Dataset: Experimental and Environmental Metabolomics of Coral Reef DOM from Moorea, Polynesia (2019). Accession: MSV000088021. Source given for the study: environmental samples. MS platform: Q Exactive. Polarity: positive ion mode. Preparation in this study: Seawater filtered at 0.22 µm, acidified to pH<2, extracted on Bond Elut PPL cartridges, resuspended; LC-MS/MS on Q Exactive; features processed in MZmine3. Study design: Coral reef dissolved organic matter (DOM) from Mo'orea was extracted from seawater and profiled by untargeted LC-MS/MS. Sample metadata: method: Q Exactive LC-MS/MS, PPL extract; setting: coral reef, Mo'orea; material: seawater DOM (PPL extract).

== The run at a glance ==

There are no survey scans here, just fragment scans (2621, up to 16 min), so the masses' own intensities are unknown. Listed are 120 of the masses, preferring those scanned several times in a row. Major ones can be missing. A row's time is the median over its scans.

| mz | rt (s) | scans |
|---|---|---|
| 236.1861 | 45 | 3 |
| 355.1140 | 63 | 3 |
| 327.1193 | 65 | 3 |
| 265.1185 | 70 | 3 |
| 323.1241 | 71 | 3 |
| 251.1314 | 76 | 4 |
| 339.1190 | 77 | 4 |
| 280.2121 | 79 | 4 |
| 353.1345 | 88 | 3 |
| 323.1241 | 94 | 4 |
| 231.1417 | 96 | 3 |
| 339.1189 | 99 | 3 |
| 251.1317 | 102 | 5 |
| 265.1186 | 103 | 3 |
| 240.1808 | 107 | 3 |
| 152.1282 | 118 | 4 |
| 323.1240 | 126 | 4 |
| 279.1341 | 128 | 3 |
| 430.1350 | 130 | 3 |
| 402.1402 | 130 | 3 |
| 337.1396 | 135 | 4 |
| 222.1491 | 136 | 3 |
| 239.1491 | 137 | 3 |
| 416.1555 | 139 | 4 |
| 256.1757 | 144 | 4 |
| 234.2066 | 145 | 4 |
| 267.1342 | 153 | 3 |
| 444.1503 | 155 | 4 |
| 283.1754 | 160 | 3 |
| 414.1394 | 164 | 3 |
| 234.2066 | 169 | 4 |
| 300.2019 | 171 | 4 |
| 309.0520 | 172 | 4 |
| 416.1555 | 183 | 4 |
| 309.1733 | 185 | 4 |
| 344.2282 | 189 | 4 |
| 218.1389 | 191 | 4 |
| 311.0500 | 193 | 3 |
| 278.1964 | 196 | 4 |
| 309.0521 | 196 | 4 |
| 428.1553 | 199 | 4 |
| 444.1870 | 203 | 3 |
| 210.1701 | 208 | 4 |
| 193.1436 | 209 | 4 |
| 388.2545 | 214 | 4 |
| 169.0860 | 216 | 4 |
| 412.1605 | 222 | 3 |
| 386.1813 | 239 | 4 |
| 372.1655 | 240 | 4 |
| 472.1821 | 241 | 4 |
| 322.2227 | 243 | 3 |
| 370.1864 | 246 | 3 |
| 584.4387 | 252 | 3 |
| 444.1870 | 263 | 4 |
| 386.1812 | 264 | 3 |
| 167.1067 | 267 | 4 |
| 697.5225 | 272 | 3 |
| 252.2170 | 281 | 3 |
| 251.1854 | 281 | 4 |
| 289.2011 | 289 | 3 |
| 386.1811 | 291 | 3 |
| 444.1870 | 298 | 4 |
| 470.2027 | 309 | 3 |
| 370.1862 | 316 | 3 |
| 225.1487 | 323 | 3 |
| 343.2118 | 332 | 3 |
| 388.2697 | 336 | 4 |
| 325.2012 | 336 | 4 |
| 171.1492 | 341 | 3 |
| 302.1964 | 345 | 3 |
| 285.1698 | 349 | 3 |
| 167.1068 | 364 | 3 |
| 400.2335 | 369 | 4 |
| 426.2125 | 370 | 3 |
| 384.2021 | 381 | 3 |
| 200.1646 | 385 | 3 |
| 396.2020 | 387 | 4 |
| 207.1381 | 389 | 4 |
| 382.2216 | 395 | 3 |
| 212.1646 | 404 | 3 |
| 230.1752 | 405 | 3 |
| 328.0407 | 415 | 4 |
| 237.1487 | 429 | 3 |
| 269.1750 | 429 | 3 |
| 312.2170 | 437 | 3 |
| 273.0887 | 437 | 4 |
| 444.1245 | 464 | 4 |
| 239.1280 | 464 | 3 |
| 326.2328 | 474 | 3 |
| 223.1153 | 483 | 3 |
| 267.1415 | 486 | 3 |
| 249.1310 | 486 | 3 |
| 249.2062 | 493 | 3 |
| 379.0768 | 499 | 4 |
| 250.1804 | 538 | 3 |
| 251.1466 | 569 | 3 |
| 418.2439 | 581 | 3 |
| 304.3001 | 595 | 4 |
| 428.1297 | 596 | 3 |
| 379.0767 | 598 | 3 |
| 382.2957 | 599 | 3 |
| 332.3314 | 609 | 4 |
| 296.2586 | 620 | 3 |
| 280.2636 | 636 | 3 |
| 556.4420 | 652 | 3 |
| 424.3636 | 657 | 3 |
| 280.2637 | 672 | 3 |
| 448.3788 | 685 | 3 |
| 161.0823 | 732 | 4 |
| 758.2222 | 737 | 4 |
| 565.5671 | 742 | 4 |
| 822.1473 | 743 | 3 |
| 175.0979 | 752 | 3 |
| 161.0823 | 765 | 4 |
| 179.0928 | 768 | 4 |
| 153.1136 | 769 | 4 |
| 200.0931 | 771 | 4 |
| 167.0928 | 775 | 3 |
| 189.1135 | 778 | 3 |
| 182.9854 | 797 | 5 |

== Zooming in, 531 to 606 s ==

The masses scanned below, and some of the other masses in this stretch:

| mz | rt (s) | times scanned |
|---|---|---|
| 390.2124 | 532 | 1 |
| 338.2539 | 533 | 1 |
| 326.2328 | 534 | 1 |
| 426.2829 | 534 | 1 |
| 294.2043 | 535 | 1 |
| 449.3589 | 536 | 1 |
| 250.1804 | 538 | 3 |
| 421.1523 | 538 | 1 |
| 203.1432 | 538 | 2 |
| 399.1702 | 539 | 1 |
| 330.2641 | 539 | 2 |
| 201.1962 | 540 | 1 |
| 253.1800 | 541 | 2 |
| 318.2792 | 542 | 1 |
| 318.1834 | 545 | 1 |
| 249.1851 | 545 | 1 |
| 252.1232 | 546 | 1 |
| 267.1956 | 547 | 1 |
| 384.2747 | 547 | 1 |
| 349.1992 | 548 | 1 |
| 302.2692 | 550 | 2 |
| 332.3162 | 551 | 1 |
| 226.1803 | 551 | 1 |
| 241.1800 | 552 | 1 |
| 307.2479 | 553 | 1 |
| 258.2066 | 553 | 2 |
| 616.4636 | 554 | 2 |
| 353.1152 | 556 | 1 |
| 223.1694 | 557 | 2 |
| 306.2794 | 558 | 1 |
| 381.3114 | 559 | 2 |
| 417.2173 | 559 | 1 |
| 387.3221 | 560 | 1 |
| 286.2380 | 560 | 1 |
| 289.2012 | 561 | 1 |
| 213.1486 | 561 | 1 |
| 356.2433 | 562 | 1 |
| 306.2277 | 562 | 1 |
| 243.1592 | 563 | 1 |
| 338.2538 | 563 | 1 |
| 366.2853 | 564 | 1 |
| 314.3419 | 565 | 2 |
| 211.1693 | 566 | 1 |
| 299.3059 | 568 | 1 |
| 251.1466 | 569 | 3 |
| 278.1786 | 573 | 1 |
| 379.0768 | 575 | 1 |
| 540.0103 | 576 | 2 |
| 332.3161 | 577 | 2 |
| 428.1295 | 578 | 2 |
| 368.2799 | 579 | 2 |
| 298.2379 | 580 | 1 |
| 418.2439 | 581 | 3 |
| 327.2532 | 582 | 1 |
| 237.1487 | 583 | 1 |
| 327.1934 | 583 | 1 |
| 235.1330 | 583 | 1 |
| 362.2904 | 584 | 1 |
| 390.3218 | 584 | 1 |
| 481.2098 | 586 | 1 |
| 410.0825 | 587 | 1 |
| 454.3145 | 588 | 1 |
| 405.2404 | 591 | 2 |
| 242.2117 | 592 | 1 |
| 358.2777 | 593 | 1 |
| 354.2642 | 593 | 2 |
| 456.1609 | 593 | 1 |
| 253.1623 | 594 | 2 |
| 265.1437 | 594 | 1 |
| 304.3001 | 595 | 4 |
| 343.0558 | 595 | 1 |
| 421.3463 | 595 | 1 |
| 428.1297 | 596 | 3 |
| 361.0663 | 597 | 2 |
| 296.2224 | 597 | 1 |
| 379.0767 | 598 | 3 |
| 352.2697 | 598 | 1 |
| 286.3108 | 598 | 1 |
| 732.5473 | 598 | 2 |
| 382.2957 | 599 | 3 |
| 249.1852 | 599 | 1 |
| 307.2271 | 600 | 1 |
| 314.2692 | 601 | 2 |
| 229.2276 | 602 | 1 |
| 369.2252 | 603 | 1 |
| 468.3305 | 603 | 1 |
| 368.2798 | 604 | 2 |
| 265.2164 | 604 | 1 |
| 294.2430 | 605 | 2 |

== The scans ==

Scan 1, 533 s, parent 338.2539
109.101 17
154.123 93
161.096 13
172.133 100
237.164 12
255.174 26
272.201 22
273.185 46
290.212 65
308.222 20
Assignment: Ion formula probably C16H36NO6+.
Fragment ions:
172.133 C9H18NO2+
161.096 C11H13O+
154.123 C9H16NO+
109.101 C8H13+

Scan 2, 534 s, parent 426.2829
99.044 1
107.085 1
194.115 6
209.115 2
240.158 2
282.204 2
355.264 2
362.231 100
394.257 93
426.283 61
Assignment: Ion formula probably C21H41NNaO6+.
Fragment ions:
426.283 precursor
394.257 C20H37NNaO5+ loss of CH4O
194.115 C9H17NNaO2+

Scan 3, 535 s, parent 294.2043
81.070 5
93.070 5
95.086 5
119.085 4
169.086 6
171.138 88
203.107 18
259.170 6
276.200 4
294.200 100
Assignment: Low-mass fragments fit 171.138 C10H19O2+, 95.086 C7H11+, 93.070 C7H9+, 81.070 C6H9+.

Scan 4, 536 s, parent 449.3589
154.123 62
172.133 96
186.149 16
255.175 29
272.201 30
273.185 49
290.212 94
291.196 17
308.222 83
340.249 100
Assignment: Low-mass fragments fit 172.133 C9H18NO2+, 154.123 C9H16NO+.

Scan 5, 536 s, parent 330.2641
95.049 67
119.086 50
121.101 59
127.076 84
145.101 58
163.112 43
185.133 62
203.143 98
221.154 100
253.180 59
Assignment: Ion C18H36NO4+, likely [M+NH4]+ of C18H32O4; structure open. A better scan would help confirm this.
Fragment ions:
253.180 C15H25O3+
163.112 C11H15O+
145.101 C11H13+
127.076 C7H11O2+
121.101 C9H13+
119.086 C9H11+
95.049 C6H7O+

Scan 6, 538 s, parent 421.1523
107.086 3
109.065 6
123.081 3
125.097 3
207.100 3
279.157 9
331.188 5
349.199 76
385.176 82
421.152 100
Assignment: Ion formula probably C18H32Cl2NaO5+.
Fragment ions:
421.152 precursor
385.176 C18H31ClNaO5+ loss of HCl
279.157 C14H24NaO4+
123.081 C8H11O+
109.065 C7H9O+

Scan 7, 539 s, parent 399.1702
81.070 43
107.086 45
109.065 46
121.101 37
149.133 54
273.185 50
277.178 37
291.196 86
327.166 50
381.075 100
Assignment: Low-mass fragments fit 149.133 C11H17+, 121.101 C9H13+, 109.065 C7H9O+, 107.086 C8H11+, 81.070 C6H9+.

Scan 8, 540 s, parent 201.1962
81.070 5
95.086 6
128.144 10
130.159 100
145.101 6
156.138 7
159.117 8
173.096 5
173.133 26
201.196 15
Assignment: Ion C11H25N2O+, likely [M+H]+ of C11H24N2O; structure open.
Fragment ions:
201.196 precursor
156.138 C9H18NO+ loss of C2H7N
130.159 C8H20N+ loss of C3H5NO
128.144 C8H18N+ loss of C3H7NO
95.086 C7H11+
81.070 C6H9+

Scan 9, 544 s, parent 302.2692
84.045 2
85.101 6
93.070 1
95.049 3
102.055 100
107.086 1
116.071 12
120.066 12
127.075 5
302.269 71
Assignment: Tentatively CCCCCCCCCCCCCNC(C(=O)O)C(C)O or a related isomer (C17H35NO3, [M+H]+). Likely class: Carboxylic acids and derivatives.
Fragment ions:
302.269 precursor
127.075 C7H11O2+
120.066 C4H10NO3+
116.071 C5H10NO2+
102.055 C4H8NO2+
85.101 C6H13+

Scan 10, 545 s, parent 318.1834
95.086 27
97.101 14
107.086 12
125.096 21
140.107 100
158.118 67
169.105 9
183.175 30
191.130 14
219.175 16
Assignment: Low-mass fragments fit 158.118 C8H16NO2+, 140.107 C8H14NO+, 125.096 C8H13O+, 107.086 C8H11+, 97.101 C7H13+, 95.086 C7H11+.

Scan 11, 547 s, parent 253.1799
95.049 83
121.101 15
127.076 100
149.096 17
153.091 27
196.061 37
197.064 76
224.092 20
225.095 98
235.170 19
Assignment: Ion C15H25O3+, likely [M+H]+ of C15H24O3; structure open.
Fragment ions:
235.170 C15H23O2+ loss of H2O
153.091 C9H13O2+
149.096 C10H13O+
127.076 C7H11O2+
121.101 C9H13+
95.049 C6H7O+

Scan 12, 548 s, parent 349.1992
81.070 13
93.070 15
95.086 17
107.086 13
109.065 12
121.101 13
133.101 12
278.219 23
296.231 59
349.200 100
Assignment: Ion C18H30NaO5+, likely [M+Na]+ of C18H30O5; structure open. This ion alone may not settle the call.
Fragment ions:
349.200 precursor
133.101 C10H13+
121.101 C9H13+
109.065 C7H9O+
107.086 C8H11+
95.086 C7H11+
93.070 C7H9+
81.070 C6H9+

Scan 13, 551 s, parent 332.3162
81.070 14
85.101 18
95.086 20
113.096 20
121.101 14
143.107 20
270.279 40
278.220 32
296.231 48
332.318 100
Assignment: Low-mass fragments fit 121.101 C9H13+, 113.096 C7H13O+, 95.086 C7H11+, 85.101 C6H13+, 81.070 C6H9+.

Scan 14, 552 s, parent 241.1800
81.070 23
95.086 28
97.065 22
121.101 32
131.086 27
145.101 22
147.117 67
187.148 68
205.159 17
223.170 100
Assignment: Tentatively the lipid FA 14:2;O (C14H24O3, [M+H]+).
Fragment ions:
223.170 C14H23O2+ loss of H2O
205.159 C14H21O+ loss of 2 H2O
187.148 C14H19+ loss of 3 H2O
147.117 C11H15+
145.101 C11H13+
131.086 C10H11+
121.101 C9H13+
97.065 C6H9O+
95.086 C7H11+
81.070 C6H9+

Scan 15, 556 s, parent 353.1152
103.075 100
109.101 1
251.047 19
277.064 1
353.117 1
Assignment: Ion C17H22O6P+, likely [M+H]+ of C17H21O6P; structure open. Likely class: Organic phosphoric acids and derivatives.
Ranked candidates for C17H21O6P [M+H]+:
18% COCCOCCOP(=O)(Oc1ccccc1)Oc1ccccc1 (in silico)
82% something else
Fragment ions:
353.117 precursor
251.047 C12H12O4P+
103.075 C5H11O2+

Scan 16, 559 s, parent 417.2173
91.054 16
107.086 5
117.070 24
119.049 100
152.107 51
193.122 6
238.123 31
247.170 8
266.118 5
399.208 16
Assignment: Ion C26H29N2O3+, likely [M+H]+ of C26H28N2O3; structure open.
Ranked candidates for C26H28N2O3 [M+H]+:
25% Cc1ccc(C(=O)NC(Cc2ccccc2)C(=O)NC(CO)Cc2ccccc2)cc1
19% Cc1cccc(C(=O)NC(Cc2ccccc2)C(=O)NC(CO)Cc2ccccc2)c1
56% something else
Fragment ions:
399.208 C26H27N2O2+ loss of H2O
266.118 C17H16NO2+
247.170 C16H23O2+
238.123 C16H16NO+
193.122 C12H17O2+
152.107 C9H14NO+
119.049 C8H7O+
117.070 C9H9+
107.086 C8H11+
91.054 C7H7+

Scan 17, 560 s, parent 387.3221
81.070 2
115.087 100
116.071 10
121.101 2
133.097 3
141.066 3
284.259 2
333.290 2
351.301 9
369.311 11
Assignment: Tentatively 3-hydroxyhexadecanoyl ornithine, CCCCCCCCCCCCCC(O)CC(=O)NC(CCCN)C(=O)O or a related isomer (C21H42N2O4, [M+H]+). Likely class: Carboxylic acids and derivatives.
Fragment ions:
369.311 C21H41N2O3+ loss of H2O
351.301 C21H39N2O2+ loss of 2 H2O
116.071 C5H10NO2+
115.087 C5H11N2O+

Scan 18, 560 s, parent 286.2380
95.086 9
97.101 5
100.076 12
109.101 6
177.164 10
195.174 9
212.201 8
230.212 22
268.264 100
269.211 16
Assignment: Ion formula C16H32NO3+; adduct and structure open.

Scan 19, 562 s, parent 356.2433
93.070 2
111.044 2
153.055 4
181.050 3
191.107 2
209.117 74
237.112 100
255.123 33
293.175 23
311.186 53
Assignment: Ion C19H34NO5+, likely [M+NH4]+ of C19H30O5; structure open.
Fragment ions:
311.186 C17H27O5+ loss of C2H7N
293.175 C17H25O4+
255.123 C13H19O5+
209.117 C12H17O3+

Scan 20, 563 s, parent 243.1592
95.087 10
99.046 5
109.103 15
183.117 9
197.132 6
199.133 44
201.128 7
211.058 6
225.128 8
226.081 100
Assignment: Ion formula C13H23O4+; adduct and structure open. A better scan would help confirm this.

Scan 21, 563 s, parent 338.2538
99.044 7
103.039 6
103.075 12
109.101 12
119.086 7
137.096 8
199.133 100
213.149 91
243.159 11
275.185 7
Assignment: Ion C16H36NO6+, likely [M+NH4]+ of C16H32O6; structure open. Much of the strong signal is not assigned to this ion.

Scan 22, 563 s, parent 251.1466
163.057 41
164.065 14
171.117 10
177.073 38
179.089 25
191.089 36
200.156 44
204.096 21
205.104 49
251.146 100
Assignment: Ion formula probably C15H23OS+.
Fragment ions:
251.146 precursor
205.104 C13H17S+ loss of C2H6O
204.096 C13H16S+•
200.156 C15H20+•
191.089 C12H15S+ loss of C3H8O
179.089 C11H15S+ loss of C4H8O
177.073 C11H13S+ loss of C4H10O
171.117 C13H15+
164.065 C10H12S+•
163.057 C10H11S+ loss of C5H12O

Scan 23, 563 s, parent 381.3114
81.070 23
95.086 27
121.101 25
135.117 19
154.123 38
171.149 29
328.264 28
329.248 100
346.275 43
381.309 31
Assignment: Ion formula probably C22H41N2O3+. A better scan would help confirm this.
Fragment ions:
381.309 precursor
346.275 C22H36NO2+ loss of H2O + NH3
328.264 C22H34NO+ loss of 2 H2O + NH3
171.149 C9H19N2O+
154.123 C9H16NO+
135.117 C10H15+
121.101 C9H13+
95.086 C7H11+
81.070 C6H9+

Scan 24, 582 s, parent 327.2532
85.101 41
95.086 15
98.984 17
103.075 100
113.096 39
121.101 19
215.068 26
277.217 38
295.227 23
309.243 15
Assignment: Ion formula C19H35O4+; adduct and structure open. Likely class: Fatty Acyls.
Fragment ions:
309.243 C19H33O3+ loss of H2O
295.227 C18H31O3+ loss of CH4O
277.217 C18H29O2+
121.101 C9H13+
113.096 C7H13O+
103.075 C5H11O2+
95.086 C7H11+
85.101 C6H13+

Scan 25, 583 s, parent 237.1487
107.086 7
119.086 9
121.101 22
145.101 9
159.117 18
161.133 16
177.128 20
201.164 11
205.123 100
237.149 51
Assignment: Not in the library, but it fragments like Methyl jasmonate (CCC=CCC1C(=O)CCC1CC(=O)OC) offset by +12.0000 = +C. So [M+H]+ of C14H20O3. Treat the relationship as a lead only.
Fragment ions:
237.149 precursor
205.123 C13H17O2+ loss of CH4O
177.128 C12H17O+ loss of C2H4O2
161.133 C12H17+ loss of C2H4O3
159.117 C12H15+ loss of C2H6O3
145.101 C11H13+ loss of C3H8O3
121.101 C9H13+
119.086 C9H11+
107.086 C8H11+

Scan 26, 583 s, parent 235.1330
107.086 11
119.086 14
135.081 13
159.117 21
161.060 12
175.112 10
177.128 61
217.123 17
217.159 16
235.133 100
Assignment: Ion formula C14H19O3+; adduct and structure open.
Fragment ions:
235.133 precursor
217.123 C14H17O2+ loss of H2O
177.128 C12H17O+ loss of C2H2O2
175.112 C12H15O+ loss of C2H4O2
161.060 C10H9O2+ loss of C4H10O
159.117 C12H15+ loss of C2H4O3
135.081 C9H11O+
119.086 C9H11+
107.086 C8H11+

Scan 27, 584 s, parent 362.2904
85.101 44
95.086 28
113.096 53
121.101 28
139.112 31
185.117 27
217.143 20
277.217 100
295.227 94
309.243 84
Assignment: Tentatively the lipid FA 18:1;O3 methyl ester (C19H36O5, [M+NH4]+).
Fragment ions:
309.243 C19H33O3+ loss of 2 H2O + NH3
295.227 C18H31O3+
277.217 C18H29O2+
217.143 C11H21O4+
185.117 C10H17O3+
139.112 C9H15O+
121.101 C9H13+
113.096 C7H13O+
95.086 C7H11+
85.101 C6H13+

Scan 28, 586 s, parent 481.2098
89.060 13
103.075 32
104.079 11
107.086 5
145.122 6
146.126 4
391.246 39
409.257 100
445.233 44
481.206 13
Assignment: Ion formula probably C28H30N2NaO4+. This ion alone may not settle the call. Much of the strong signal is not assigned to this ion.

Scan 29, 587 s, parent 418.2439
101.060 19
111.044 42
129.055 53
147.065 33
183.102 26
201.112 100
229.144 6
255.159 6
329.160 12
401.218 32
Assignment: Ion formula C20H36NO8+; adduct and structure open.
Fragment ions:
401.218 C20H33O8+ loss of NH3
329.160 C16H25O7+ loss of C4H11NO
255.159 C14H23O4+
229.144 C12H21O4+
201.112 C10H17O4+
183.102 C10H15O3+
147.065 C6H11O4+
129.055 C6H9O3+
111.044 C6H7O2+
101.060 C5H9O2+

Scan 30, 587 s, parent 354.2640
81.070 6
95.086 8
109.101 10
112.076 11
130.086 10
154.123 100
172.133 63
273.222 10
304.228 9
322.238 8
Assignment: Ion formula C20H36NO4+; adduct and structure open.
Fragment ions:
322.238 C19H32NO3+ loss of CH4O
304.228 C19H30NO2+
273.222 C19H29O+
172.133 C9H18NO2+
154.123 C9H16NO+
130.086 C6H12NO2+
112.076 C6H10NO+
109.101 C8H13+
95.086 C7H11+
81.070 C6H9+

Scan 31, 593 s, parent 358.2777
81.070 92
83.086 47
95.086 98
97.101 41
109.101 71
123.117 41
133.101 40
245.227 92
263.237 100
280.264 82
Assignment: C20H40NO2S+ fits the precursor's mass; [M+H]+ of C20H39NO2S. Structure not assigned.
Fragment ions:
280.264 C18H34NO+ loss of C2H6OS
263.237 C18H31O+
245.227 C18H29+
133.101 C10H13+
123.117 C9H15+
109.101 C8H13+
97.101 C7H13+
95.086 C7H11+
83.086 C6H11+
81.070 C6H9+

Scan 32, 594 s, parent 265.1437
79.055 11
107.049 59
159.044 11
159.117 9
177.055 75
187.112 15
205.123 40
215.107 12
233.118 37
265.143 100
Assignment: Ion formula C15H21O4+; adduct and structure open.
Fragment ions:
265.143 precursor
233.118 C14H17O3+ loss of CH4O
215.107 C14H15O2+
205.123 C13H17O2+ loss of C2H4O2
187.112 C13H15O+ loss of C2H6O3
177.055 C10H9O3+ loss of C5H12O
159.117 C12H15+
107.049 C7H7O+
79.055 C6H7+

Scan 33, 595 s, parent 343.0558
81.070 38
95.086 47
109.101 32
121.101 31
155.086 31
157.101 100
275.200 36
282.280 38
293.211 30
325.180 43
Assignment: Low-mass fragments fit 121.101 C9H13+, 109.101 C8H13+, 95.086 C7H11+, 81.070 C6H9+.

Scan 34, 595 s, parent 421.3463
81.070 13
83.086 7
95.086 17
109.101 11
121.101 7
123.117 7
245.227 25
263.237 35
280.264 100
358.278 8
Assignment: Low-mass fragments fit 123.117 C9H15+, 121.101 C9H13+, 109.101 C8H13+, 95.086 C7H11+, 83.086 C6H11+, 81.070 C6H9+.

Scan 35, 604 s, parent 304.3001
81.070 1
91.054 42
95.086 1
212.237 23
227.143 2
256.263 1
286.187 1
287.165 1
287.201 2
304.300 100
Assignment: Benzododecinium, CCCCCCCCCCCC[N+](C)(C)Cc1ccccc1 or a close isomer (C21H38N, [M]+).
Fragment ions:
304.300 precursor
212.237 C14H30N+ loss of C7H8
91.054 C7H7+

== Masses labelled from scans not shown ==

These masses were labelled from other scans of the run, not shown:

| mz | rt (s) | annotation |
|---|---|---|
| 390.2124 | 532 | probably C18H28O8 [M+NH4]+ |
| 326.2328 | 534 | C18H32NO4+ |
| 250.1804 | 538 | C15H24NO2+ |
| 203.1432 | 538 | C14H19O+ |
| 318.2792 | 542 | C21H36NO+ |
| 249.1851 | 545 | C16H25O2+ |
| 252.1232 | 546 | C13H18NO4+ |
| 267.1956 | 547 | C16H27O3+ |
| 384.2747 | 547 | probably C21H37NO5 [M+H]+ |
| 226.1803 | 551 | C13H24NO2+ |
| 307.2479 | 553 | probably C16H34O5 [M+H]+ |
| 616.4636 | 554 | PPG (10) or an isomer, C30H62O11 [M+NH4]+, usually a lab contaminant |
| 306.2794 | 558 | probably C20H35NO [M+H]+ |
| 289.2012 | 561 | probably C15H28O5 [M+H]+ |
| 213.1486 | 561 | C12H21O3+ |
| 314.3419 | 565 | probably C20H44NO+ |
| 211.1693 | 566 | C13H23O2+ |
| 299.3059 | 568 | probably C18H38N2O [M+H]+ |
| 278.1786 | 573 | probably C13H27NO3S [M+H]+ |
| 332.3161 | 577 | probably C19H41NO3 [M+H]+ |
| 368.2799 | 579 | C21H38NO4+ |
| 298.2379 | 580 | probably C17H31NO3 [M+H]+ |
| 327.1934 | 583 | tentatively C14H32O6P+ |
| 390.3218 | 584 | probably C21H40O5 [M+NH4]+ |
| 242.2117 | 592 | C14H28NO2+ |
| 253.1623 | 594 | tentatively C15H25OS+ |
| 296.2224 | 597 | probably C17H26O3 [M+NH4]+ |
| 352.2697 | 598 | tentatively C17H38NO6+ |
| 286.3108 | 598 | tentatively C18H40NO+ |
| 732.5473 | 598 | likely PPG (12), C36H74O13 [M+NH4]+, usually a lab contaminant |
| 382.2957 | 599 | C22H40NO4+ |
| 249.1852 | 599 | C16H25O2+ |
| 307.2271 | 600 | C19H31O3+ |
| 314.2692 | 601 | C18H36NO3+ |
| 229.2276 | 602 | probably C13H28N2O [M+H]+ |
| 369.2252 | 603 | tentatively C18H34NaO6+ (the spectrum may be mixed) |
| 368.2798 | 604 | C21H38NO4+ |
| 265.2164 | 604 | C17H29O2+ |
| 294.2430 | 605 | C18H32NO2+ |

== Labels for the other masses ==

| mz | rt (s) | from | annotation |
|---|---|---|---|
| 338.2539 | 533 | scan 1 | tentatively C16H36NO6+ |
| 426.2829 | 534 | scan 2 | tentatively C21H41NNaO6+ |
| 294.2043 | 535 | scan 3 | unknown |
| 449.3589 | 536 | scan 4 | unknown |
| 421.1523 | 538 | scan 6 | tentatively C18H32Cl2NaO5+ |
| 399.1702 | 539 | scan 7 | unknown |
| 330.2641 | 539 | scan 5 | probably C18H32O4 [M+NH4]+ |
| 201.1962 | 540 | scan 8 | probably C11H24N2O [M+H]+ |
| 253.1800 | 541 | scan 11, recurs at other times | probably C15H24O3 [M+H]+ (perhaps background, or a peak's tail) |
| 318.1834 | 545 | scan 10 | unknown |
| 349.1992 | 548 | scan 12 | probably C18H30O5 [M+Na]+ |
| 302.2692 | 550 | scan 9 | tentatively CCCCCCCCCCCCCNC(C(=O)O)C(C)O or an isomer, C17H35NO3 [M+H]+ |
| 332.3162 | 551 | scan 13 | unknown |
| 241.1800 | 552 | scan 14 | tentatively FA 14:2;O, C14H24O3 [M+H]+ |
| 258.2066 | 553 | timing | probably [M+NH4]+ of the molecule that gives 241.1800 (tentatively FA 14:2;O) |
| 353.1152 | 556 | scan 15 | probably C17H21O6P [M+H]+ |
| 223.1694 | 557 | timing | probably [M+H-H2O]+ of the molecule that gives 241.1800 (tentatively FA 14:2;O) |
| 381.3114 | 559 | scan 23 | tentatively C22H41N2O3+ |
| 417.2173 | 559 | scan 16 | probably C26H28N2O3 [M+H]+ |
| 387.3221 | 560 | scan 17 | tentatively 3-hydroxyhexadecanoyl ornithine or an isomer, C21H42N2O4 [M+H]+ |
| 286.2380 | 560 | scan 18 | probably C16H32NO3+ |
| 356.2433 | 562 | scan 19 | probably C19H30O5 [M+NH4]+ |
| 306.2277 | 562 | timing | probably [M+NH4]+ of the molecule that gives 289.2012 (C15H28O5) |
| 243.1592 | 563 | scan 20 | probably C13H23O4+ |
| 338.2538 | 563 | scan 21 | probably C16H32O6 [M+NH4]+ (the spectrum may be mixed) |
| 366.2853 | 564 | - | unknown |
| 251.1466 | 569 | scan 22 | tentatively C15H23OS+ |
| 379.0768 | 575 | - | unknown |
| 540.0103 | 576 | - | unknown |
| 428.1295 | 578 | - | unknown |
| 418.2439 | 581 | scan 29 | C20H36NO8+ |
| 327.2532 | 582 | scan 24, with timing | probably [M+H-H2O]+ of the molecule that gives 362.2904 (tentatively FA 18:1;O3 methyl ester) |
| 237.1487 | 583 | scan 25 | probably C14H20O3 [M+H]+ |
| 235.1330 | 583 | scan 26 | C14H19O3+ |
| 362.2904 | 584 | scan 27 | tentatively FA 18:1;O3 methyl ester, C19H36O5 [M+NH4]+ |
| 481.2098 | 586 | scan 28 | tentatively C28H30N2NaO4+ (the spectrum may be mixed) |
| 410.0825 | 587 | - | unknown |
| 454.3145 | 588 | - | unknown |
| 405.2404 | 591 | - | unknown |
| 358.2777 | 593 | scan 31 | probably C20H39NO2S [M+H]+ |
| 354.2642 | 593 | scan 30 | C20H36NO4+ |
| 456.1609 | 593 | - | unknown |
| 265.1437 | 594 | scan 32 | C15H21O4+ |
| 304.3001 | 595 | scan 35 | Benzododecinium or an isomer, C21H38N [M]+, usually a lab contaminant |
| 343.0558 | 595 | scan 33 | unknown |
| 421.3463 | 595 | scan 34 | unknown |
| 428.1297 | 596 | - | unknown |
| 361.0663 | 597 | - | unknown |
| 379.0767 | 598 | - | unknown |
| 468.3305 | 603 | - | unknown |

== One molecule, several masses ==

- At 552 s, 3 masses probably come from one molecule, tentatively FA 14:2;O (C14H24O3): 241.1800 [M+H]+, 258.2066 [M+NH4]+ and 223.1694 [M+H-H2O]+.
- At 561 s, 2 masses probably come from one molecule, C15H28O5: 289.2012 [M+H]+ and 306.2277 [M+NH4]+.
- At 584 s, 2 masses probably come from one molecule, tentatively FA 18:1;O3 methyl ester (C19H36O5): 362.2904 [M+NH4]+ and 327.2532 [M+H-H2O]+.